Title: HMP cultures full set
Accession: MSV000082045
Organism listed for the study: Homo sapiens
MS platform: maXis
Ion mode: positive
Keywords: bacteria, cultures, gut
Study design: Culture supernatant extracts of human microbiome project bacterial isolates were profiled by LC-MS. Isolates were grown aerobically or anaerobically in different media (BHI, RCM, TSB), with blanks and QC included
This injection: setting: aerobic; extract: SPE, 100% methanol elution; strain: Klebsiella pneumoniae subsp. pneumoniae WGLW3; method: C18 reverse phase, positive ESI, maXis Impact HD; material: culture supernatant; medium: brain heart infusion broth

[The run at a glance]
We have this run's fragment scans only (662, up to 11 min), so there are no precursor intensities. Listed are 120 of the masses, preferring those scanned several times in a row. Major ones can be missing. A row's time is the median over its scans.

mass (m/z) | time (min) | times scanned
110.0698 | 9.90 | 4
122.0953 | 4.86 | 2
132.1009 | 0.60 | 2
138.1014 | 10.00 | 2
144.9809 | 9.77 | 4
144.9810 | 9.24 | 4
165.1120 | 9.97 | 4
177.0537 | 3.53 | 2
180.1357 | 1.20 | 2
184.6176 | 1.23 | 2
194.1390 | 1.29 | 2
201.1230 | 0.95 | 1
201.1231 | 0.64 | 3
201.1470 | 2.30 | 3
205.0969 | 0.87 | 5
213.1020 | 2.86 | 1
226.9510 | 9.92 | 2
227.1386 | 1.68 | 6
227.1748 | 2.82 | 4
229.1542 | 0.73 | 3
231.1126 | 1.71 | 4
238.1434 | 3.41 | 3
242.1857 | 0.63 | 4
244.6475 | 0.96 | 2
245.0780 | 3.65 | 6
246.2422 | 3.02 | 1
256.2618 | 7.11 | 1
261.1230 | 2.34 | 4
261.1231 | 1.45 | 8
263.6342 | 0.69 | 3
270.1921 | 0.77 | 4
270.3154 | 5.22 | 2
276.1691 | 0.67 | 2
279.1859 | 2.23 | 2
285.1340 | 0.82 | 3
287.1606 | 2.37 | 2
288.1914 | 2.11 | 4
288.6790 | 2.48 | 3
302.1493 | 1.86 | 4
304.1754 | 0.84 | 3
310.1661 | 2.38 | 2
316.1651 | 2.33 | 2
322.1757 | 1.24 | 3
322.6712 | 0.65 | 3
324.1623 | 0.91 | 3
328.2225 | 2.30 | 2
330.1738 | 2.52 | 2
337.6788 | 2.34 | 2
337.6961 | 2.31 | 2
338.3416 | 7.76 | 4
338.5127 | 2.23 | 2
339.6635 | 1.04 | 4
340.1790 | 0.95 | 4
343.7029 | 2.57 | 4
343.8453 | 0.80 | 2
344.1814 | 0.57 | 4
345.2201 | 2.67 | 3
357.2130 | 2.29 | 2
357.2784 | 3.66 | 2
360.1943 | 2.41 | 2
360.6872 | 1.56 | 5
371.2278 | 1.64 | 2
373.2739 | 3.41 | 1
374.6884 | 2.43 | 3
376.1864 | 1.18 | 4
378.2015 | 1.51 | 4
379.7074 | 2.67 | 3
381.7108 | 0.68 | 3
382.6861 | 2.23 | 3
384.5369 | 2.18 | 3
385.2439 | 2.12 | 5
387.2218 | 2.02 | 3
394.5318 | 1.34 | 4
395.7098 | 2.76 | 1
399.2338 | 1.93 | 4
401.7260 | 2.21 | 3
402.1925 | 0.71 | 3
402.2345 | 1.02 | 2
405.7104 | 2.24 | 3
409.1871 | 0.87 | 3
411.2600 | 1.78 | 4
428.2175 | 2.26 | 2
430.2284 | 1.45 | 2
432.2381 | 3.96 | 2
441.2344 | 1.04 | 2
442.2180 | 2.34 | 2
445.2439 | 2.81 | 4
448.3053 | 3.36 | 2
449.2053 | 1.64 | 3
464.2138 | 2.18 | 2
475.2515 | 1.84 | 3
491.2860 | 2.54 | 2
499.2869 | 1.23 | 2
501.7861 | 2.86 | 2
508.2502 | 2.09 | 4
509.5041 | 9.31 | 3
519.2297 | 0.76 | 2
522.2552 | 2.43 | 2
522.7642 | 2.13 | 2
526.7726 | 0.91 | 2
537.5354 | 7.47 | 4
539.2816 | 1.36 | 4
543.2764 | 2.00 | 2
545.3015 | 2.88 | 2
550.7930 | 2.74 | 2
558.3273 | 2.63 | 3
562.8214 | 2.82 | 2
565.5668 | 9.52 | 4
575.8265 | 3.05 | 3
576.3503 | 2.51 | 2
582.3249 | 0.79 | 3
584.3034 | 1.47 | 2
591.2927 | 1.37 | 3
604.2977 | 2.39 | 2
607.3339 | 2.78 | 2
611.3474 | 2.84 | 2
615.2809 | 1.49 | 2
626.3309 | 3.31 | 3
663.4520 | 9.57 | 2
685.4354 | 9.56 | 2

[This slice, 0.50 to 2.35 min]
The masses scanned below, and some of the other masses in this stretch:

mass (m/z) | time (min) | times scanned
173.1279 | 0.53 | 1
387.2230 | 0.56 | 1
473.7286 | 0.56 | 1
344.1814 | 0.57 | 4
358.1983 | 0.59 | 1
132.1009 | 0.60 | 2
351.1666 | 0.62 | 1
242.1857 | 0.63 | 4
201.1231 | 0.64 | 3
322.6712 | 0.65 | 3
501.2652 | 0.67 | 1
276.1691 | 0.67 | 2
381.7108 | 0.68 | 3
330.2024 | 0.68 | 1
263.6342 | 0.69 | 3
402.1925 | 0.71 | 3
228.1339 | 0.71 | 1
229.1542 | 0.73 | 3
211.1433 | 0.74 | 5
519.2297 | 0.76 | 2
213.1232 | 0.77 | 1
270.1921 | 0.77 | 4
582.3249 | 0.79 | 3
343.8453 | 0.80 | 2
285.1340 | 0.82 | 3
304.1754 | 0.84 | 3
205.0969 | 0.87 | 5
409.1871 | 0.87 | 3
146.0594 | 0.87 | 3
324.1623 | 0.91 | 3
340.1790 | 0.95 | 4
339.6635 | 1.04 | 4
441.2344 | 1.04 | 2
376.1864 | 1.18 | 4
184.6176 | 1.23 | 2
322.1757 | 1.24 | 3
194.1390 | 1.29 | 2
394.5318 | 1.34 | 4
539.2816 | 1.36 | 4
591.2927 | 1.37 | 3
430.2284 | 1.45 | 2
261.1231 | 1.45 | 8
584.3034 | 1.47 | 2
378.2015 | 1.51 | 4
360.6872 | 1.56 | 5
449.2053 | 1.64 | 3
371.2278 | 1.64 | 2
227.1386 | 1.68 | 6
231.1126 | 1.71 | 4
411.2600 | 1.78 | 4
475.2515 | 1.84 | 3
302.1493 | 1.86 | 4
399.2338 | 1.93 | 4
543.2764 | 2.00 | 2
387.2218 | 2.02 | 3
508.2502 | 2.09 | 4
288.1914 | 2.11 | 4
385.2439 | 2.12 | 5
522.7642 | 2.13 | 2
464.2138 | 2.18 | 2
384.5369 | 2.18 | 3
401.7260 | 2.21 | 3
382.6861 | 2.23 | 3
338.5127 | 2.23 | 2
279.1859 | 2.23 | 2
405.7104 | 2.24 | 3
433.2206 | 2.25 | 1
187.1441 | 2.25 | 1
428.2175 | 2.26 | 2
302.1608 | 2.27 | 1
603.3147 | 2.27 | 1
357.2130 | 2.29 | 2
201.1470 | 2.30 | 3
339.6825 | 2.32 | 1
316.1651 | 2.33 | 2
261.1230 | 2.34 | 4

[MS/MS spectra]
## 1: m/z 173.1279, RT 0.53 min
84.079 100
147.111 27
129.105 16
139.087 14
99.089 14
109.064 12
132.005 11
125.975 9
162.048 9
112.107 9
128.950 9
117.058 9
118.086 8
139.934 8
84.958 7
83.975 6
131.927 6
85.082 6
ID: C8H17N2O2+; most likely C8H16N2O2 as [M+H]+. No structure assigned. Much of the strong signal is not assigned to this ion.

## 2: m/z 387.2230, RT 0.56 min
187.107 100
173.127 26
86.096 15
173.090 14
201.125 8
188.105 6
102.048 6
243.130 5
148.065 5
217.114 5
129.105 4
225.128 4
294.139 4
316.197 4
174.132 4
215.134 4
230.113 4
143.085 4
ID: Ion formula probably C17H31N4O6+.
Ranked candidates for C17H30N4O6 [M+H]+: CC(C)C(NC(=O)C(N)C(C)O)C(=O)N1CCCC1C(=O)N(C)CC(=O)O: 12%; CCC(C)C(NC(=O)C(N)CO)C(=O)N1CCCC1C(=O)NC(C)C(=O)O (in silico): 3%; not listed: 85%
Peak formulas, by exact mass: 86.096: C5H12N+; 173.090: C7H13N2O3+; 187.107: C8H15N2O3+; 188.105: C12H14NO+; 243.130: C6H19N4O6+

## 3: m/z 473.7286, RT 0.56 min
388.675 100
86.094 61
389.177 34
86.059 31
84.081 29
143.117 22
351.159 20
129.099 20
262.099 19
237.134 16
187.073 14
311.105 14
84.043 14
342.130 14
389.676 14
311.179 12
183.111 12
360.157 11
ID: Small ions: 84.081 C5H10N+. Commonly read as 84.081 (lysine or pipecolate immonium), though other structures fit.

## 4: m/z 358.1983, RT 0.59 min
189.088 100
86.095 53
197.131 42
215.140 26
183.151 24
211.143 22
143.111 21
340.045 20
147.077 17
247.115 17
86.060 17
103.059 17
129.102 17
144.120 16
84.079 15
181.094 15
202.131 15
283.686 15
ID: Ion formula probably C16H28N3O6+. A better scan would help confirm this.

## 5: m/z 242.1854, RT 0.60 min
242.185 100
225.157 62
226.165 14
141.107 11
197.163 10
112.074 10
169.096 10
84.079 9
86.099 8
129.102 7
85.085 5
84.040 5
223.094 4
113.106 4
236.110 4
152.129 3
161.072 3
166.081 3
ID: Ion formula C12H24N3O2+; adduct and structure open. A better scan would help confirm this.
Ranked candidates: H-Lys-Leu-OH, CC(C)CC(NC(=O)C(N)CCCCN)C(=O)O as [M+H-H2O]+: 18%; 3-(4-aminobutyl)-6-(2-methylpropyl)piperazine-2,5-dione, CC(C)CC1NC(=O)C(CCCCN)NC1=O as [M+H]+: 3%; not listed: 79%
Peak formulas, by exact mass: 113.106: C6H13N2+; 129.102: C6H13N2O+; 169.096: C8H13N2O2+; 197.163: C11H21N2O+; 225.157: C12H21N2O2+; 242.185: C12H24N3O2+ (precursor)

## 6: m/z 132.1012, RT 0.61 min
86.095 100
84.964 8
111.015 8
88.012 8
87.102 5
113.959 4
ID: C6H14NO2+; most likely C6H13NO2 as [M+H]+. No structure assigned. Likely class: Carboxylic acids and derivatives. A better scan would help confirm this.
Ranked candidates for C6H13NO2 [M+H]+: Isoleucine, CCC(C)C(N)C(=O)O: 17%; Leucine, CC(C)CC(N)C(=O)O: 5%; not listed: 78%
Peak formulas, by exact mass: 86.095: C5H12N+

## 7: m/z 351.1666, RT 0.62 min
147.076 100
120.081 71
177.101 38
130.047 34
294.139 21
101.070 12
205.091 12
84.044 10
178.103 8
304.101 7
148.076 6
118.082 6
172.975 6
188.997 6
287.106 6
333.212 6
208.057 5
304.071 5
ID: Likely Gly-Phe-Gln, NCC(=O)NC(Cc1ccccc1)C(=O)NC(CCC(N)=O)C(=O)O or a close isomer (C16H22N4O5, [M+H]+).
Peak formulas, by exact mass: 84.044: C4H6NO+; 101.070: C4H9N2O+; 120.081: C8H10N+; 147.076: C5H11N2O3+; 148.076: C9H10NO+; 177.101: C10H13N2O+; 205.091: C6H13N4O4+

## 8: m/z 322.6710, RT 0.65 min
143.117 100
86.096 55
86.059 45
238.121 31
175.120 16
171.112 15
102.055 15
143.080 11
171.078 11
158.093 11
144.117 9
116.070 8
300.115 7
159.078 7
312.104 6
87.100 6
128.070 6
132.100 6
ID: Small ions: 116.070 C5H10NO2+, 102.055 C4H8NO2+, 86.096 C5H12N+, 86.059 C4H8NO+. Commonly read as 86.096 (leucine or isoleucine immonium), though other structures fit.

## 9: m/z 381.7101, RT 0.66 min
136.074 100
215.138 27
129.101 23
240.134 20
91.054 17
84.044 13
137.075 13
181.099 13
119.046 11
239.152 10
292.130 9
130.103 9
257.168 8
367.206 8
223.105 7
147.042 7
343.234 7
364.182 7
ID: Small ions: 91.054 C7H7+, 84.044 C4H6NO+. Commonly read as 91.054 (benzyl or tropylium), though other structures fit.

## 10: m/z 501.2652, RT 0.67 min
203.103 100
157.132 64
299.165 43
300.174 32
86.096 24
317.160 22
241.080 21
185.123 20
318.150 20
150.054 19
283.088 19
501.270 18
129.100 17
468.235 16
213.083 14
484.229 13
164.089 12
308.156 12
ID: C21H37N6O8+; most likely C21H36N6O8 as [M+H]+. No structure assigned. Likely class: Polypeptides. A better scan would help confirm this.
Peak formulas, by exact mass: 86.096: C5H12N+; 150.054: C8H8NO2+; 283.088: C7H15N4O8+; 308.156: C10H22N5O6+; 317.160: C15H25O7+; 501.270: C21H37N6O8+ (precursor)

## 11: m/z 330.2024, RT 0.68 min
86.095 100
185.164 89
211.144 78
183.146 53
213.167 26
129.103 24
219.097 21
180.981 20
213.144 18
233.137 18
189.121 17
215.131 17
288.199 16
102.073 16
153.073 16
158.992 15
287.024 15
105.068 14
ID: Ion formula probably C15H28N3O5+.
Peak formulas, by exact mass: 86.095: C5H12N+; 129.103: C6H13N2O+; 185.164: C10H21N2O+; 211.144: C11H19N2O2+; 215.131: C14H17NO+•; 219.097: C8H15N2O5+; 233.137: C11H21O5+

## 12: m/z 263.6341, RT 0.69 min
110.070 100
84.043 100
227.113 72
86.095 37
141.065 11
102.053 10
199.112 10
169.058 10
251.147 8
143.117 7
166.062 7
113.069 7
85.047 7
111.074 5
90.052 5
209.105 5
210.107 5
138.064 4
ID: Unassigned.

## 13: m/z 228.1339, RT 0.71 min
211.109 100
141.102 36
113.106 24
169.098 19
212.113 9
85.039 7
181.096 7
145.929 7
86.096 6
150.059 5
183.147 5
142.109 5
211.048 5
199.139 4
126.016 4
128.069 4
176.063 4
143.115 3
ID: C10H18N3O3+; most likely C10H17N3O3 as [M+H]+. No structure assigned. A better scan would help confirm this.
Ranked candidates for C10H17N3O3 [M+H]+: CC(C)CC1NC(=O)C(CC(N)=O)NC1=O: 27%; Cordycedipeptide A, CCC(C)C1NC(=O)C(CC(N)=O)NC1=O: 11%; not listed: 62%
Peak formulas, by exact mass: 85.039: C3H5N2O+; 86.096: C5H12N+; 128.069: C6H10NO2+; 141.102: C7H13N2O+; 181.096: C9H13N2O2+; 211.109: C10H15N2O3+

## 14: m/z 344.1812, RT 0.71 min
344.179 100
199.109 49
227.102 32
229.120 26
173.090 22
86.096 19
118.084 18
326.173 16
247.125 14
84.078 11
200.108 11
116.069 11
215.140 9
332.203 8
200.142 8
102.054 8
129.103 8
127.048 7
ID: C15H26N3O6+; most likely C15H25N3O6 as [M+H]+. No structure assigned.
Ranked candidates for C15H25N3O6 [M+H]+: Pro-Glu-Val, CC(C)C(NC(=O)C(CCC(=O)O)NC(=O)C1CCCN1)C(=O)O: 15%; not listed: 85%
Peak formulas, by exact mass: 86.096: C5H12N+; 102.054: C4H8NO2+; 199.109: C12H13N3+•; 200.108: C13H14NO+; 200.142: C14H18N+; 215.140: C10H19N2O3+; 227.102: C10H15N2O4+; 229.120: C13H15N3O+•; 326.173: C15H24N3O5+; 344.179: C15H26N3O6+ (precursor)

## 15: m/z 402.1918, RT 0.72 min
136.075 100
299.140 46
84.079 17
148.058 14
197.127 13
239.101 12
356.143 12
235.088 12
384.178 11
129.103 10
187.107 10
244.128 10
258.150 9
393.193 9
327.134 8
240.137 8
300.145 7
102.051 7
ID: Small ions: 129.103 C6H13N2O+.

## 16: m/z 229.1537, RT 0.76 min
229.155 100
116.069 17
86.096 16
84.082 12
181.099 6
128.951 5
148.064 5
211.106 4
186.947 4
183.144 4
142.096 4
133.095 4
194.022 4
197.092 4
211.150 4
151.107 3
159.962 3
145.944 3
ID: Ion formula C11H21N2O3+; adduct and structure open. A better scan would help confirm this.

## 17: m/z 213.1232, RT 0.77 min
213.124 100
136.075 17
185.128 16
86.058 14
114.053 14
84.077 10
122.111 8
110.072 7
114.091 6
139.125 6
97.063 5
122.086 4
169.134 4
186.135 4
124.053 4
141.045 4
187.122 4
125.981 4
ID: C10H17N2O3+; most likely C10H16N2O3 as [M+H]+. No structure assigned.

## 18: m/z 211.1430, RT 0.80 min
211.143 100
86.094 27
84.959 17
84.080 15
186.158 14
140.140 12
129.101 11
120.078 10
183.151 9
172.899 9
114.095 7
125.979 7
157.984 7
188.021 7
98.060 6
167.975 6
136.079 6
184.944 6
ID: Ion formula C11H19N2O2+; adduct and structure open. A better scan would help confirm this.

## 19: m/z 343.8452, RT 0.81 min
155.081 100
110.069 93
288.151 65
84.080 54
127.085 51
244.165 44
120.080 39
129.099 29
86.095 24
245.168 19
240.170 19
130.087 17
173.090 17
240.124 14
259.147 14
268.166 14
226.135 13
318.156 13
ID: Small ions: 130.087 C6H12NO2+, 84.080 C5H10N+. Commonly read as 84.080 (lysine or pipecolate immonium), though other structures fit.

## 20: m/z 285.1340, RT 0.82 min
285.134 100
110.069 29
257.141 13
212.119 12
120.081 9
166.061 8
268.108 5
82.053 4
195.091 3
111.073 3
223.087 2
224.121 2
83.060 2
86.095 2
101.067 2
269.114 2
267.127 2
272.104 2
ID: Ion formula C15H17N4O2+; adduct and structure open.

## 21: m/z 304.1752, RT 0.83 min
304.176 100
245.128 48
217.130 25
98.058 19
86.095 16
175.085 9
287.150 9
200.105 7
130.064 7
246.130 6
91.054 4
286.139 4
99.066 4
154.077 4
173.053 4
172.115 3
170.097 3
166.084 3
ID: Likely N=C(N)NCCCC1NC(=O)C(Cc2ccccc2)NC1=O or a close isomer (C15H21N5O2, [M+H]+).
Peak formulas, by exact mass: 86.095: C5H12N+; 91.054: C7H7+; 130.064: C9H8N+; 170.097: C12H12N+; 175.085: C10H11N2O+; 200.105: C13H14NO+; 217.130: C11H15N5+•; 245.128: C14H17N2O2+; 287.150: C15H19N4O2+; 304.176: C15H22N5O2+ (precursor)

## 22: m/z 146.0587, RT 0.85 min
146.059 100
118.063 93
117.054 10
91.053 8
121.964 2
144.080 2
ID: Ion formula probably C9H8NO+. A better scan would help confirm this.

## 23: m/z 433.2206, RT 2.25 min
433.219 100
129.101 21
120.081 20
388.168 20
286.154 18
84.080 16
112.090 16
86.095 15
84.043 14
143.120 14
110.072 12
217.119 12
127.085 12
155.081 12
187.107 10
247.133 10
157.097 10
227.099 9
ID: C20H29N6O5+; most likely C20H28N6O5 as [M+H]+. No structure assigned. A better scan would help confirm this.
Ranked candidates: N=C(N)NCCCC(NC(=O)C1CCC(=O)N1)C(=O)NC(Cc1ccccc1)C(=O)O as [M+H]+ (in silico): 11%; Glu-Arg-Phe, NC(N)=NCCCC(NC(=O)C(N)CCC(=O)O)C(=O)NC(Cc1ccccc1)C(=O)O as [M+H-H2O]+: 3%; not listed: 86%
Peak formulas, by exact mass: 84.043: C4H6NO+; 84.080: C5H10N+; 110.072: C5H8N3+; 120.081: C8H10N+; 129.101: C6H13N2O+; 155.081: C7H11N2O2+; 157.097: C7H13N2O2+; 187.107: C8H15N2O3+; 227.099: C8H13N5O3+•; 247.133: C15H19O3+; 286.154: C16H20N3O2+; 433.219: C20H29N6O5+ (precursor)

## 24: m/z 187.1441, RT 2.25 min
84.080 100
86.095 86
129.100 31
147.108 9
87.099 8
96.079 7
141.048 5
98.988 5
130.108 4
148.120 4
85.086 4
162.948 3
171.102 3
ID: Ion formula C9H19N2O2+; adduct and structure open. A better scan would help confirm this.
Peak formulas, by exact mass: 84.080: C5H10N+; 86.095: C5H12N+

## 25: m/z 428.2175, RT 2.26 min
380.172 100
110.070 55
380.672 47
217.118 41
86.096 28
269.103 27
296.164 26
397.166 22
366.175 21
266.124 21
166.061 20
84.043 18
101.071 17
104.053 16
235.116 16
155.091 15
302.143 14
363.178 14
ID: Small ions: 101.071 C4H9N2O+, 86.096 C5H12N+. Commonly read as 86.096 (leucine or isoleucine immonium), though other structures fit.

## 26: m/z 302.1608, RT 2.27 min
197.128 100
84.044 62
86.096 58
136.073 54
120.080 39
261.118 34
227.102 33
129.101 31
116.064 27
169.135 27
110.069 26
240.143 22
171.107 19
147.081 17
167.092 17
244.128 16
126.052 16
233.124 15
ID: Small ions: 86.096 C5H12N+, 84.044 C4H6NO+. Commonly read as 86.096 (leucine or isoleucine immonium), 84.044 (glutamate or glutamine fragment), though other structures fit.

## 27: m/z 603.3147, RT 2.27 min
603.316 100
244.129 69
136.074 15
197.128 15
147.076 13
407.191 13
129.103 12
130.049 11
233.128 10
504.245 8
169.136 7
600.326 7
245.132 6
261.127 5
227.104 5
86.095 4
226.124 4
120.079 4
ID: Likely CC(C)C(N)C(=O)N1CCCC1C(=O)NC(Cc1ccc(O)cc1)C(=O)N1CCCC1C(=O)NC(CCC(N)=O)C(=O)O or a close isomer (C29H42N6O8, [M+H]+).
Peak formulas, by exact mass: 129.103: C6H13N2O+; 130.049: C5H8NO3+; 147.076: C5H11N2O3+; 197.128: C10H17N2O2+; 233.128: C13H17N2O2+; 244.129: C10H18N3O4+; 261.127: C19H17O+; 407.191: C19H27N4O6+; 504.245: C24H34N5O7+; 603.316: C29H43N6O8+ (precursor)

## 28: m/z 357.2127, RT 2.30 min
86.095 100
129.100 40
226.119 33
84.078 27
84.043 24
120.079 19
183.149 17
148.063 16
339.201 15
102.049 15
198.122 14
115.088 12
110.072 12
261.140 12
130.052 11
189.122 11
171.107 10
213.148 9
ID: C16H29N4O5+; most likely C16H28N4O5 as [M+H]+. No structure assigned.
Peak formulas, by exact mass: 86.095: C5H12N+; 110.072: C5H8N3+; 120.079: C8H10N+; 130.052: C8H6N2+•; 148.063: C8H8N2O+•; 183.149: C10H19N2O+; 189.122: C8H17N2O3+; 198.122: C9H16N3O2+; 213.148: C12H21O3+; 226.119: C10H16N3O3+; 339.201: C16H27N4O4+

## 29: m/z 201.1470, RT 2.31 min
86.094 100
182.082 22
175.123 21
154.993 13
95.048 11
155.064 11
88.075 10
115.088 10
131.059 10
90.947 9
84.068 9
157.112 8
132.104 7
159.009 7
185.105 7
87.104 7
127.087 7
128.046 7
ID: Ion formula probably C11H21O3+. A better scan would help confirm this. Much of the strong signal is not assigned to this ion.

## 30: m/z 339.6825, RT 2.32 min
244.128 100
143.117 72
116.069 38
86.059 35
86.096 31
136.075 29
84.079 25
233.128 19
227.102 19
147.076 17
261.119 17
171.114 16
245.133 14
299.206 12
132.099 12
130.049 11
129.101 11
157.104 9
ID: Small ions: 86.096 C5H12N+, 86.059 C4H8NO+, 84.079 C5H10N+. Commonly read as 86.096 (leucine or isoleucine immonium), 84.079 (lysine or pipecolate immonium), though other structures fit.

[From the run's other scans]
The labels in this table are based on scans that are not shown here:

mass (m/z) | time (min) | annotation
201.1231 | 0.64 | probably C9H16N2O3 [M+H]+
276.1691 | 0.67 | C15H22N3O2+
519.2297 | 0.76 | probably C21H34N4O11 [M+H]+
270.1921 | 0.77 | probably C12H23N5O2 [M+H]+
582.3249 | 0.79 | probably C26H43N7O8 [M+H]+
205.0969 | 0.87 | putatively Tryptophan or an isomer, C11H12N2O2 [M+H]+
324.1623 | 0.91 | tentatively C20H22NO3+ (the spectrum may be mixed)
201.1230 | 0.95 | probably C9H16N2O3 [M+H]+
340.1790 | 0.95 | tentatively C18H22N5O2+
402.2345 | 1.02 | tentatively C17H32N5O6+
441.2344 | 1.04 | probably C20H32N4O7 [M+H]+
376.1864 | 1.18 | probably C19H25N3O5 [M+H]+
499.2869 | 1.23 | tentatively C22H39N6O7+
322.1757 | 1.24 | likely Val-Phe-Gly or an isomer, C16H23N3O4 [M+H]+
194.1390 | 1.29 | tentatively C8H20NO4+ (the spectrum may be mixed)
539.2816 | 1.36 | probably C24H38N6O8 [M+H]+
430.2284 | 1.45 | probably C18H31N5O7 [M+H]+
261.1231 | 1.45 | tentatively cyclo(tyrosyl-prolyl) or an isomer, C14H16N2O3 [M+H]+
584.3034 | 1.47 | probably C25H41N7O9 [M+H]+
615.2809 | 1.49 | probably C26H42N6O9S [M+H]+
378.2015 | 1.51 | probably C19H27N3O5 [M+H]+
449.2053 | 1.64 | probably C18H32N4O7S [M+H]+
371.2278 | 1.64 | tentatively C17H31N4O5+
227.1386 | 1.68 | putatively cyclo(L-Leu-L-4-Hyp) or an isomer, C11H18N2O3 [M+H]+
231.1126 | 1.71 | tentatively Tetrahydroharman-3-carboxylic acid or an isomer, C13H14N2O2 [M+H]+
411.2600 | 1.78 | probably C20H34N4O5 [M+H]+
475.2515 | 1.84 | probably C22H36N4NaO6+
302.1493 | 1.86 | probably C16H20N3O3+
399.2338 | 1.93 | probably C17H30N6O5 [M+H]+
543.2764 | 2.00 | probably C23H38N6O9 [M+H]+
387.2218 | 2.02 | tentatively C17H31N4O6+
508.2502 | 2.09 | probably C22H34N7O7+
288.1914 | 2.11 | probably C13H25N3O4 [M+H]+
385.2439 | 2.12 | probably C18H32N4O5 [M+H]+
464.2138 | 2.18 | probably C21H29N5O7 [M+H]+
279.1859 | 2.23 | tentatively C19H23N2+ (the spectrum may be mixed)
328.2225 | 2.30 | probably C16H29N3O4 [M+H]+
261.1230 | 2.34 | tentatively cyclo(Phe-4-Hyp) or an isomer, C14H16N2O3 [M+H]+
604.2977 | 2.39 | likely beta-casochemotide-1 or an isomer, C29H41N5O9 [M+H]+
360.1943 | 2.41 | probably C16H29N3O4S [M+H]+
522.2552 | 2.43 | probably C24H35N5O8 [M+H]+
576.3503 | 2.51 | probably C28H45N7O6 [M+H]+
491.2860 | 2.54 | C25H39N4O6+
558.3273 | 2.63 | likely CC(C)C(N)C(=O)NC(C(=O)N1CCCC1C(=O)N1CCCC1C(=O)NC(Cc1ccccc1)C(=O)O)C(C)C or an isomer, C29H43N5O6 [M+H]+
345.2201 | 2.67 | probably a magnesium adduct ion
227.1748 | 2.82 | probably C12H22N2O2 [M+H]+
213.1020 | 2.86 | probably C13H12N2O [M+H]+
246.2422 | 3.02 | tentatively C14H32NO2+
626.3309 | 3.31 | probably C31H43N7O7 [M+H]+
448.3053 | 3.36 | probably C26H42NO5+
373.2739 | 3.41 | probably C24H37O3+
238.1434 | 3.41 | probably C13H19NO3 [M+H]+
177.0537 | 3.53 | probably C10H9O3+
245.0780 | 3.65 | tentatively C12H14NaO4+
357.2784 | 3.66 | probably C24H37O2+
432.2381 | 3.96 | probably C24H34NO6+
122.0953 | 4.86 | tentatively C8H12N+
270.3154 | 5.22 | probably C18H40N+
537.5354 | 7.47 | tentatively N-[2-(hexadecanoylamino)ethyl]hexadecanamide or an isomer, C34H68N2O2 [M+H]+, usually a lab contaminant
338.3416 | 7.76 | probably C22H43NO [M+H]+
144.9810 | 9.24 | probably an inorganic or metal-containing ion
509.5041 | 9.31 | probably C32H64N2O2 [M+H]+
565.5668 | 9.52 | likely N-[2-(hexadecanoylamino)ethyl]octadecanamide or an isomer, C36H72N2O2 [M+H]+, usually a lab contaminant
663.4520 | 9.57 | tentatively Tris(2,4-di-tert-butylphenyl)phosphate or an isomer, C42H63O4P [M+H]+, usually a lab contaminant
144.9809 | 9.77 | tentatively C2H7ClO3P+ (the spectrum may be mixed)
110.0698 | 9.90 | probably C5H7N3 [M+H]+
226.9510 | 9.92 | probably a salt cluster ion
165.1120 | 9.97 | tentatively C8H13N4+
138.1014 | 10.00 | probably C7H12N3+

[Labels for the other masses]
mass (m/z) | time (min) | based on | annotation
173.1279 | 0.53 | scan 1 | probably C8H16N2O2 [M+H]+ (the spectrum may be mixed)
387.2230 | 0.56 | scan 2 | tentatively C17H31N4O6+
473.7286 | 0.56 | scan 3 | no label
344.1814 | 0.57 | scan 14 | probably C15H25N3O6 [M+H]+
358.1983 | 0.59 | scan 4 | tentatively C16H28N3O6+
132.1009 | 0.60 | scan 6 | probably C6H13NO2 [M+H]+
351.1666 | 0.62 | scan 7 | likely Gly-Phe-Gln or an isomer, C16H22N4O5 [M+H]+
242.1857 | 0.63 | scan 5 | probably C12H24N3O2+
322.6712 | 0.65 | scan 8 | no label
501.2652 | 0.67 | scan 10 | probably C21H36N6O8 [M+H]+
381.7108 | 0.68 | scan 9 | no label
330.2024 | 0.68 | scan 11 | tentatively C15H28N3O5+
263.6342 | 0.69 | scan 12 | no label
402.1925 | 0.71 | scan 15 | no label
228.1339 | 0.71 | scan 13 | probably C10H17N3O3 [M+H]+
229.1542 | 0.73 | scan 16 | probably C11H21N2O3+
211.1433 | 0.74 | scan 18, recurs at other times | probably C11H19N2O2+ (perhaps background, or a peak's tail)
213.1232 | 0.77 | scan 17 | probably C10H16N2O3 [M+H]+
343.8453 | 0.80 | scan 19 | no label
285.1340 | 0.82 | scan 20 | probably C15H17N4O2+
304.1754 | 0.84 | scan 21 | likely N=C(N)NCCCC1NC(=O)C(Cc2ccccc2)NC1=O or an isomer, C15H21N5O2 [M+H]+
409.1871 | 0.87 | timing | probably [2M+H]+ of the molecule that gives 205.0969 (putatively Tryptophan or an isomer)
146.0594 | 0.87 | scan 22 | tentatively C9H8NO+
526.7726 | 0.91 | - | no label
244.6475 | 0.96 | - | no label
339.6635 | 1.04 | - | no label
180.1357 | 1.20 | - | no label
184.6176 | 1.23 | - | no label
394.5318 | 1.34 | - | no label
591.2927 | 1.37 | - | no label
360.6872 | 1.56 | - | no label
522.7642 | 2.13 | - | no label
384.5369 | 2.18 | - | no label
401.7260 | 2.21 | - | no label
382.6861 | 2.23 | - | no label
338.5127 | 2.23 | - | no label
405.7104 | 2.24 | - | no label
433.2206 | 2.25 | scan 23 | probably C20H28N6O5 [M+H]+
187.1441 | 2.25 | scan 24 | probably C9H19N2O2+
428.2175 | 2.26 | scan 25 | no label
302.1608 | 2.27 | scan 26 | no label
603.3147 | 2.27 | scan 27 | likely CC(C)C(N)C(=O)N1CCCC1C(=O)NC(Cc1ccc(O)cc1)C(=O)N1CCCC1C(=O)NC(CCC(N)=O)C(=O)O or an isomer, C29H42N6O8 [M+H]+
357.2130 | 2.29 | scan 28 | probably C16H28N4O5 [M+H]+
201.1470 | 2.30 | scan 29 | tentatively C11H21O3+ (the spectrum may be mixed)
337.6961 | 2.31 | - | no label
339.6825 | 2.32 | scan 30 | no label
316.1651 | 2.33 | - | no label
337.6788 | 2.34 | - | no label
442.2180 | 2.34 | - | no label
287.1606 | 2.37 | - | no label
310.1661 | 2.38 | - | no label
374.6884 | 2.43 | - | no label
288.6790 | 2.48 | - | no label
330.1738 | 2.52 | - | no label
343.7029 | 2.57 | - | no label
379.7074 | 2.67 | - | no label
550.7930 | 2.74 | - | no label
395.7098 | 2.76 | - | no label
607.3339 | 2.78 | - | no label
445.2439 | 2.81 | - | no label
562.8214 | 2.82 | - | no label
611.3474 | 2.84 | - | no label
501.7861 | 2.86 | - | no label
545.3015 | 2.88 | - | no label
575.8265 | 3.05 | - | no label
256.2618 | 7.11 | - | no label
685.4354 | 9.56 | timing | probably [M+Na]+ of the molecule that gives 663.4520 (tentatively Tris(2,4-di-tert-butylphenyl)phosphate or an isomer), usually a lab contaminant

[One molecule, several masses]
- At 0.87 min, 2 masses probably come from one molecule, putatively Tryptophan or an isomer (C11H12N2O2): 205.0969 [M+H]+ and 409.1871 [2M+H]+.
- At 9.57 min, 2 masses probably come from one molecule, tentatively Tris(2,4-di-tert-butylphenyl)phosphate or an isomer (C42H63O4P), usually a lab contaminant: 663.4520 [M+H]+ and 685.4354 [M+Na]+.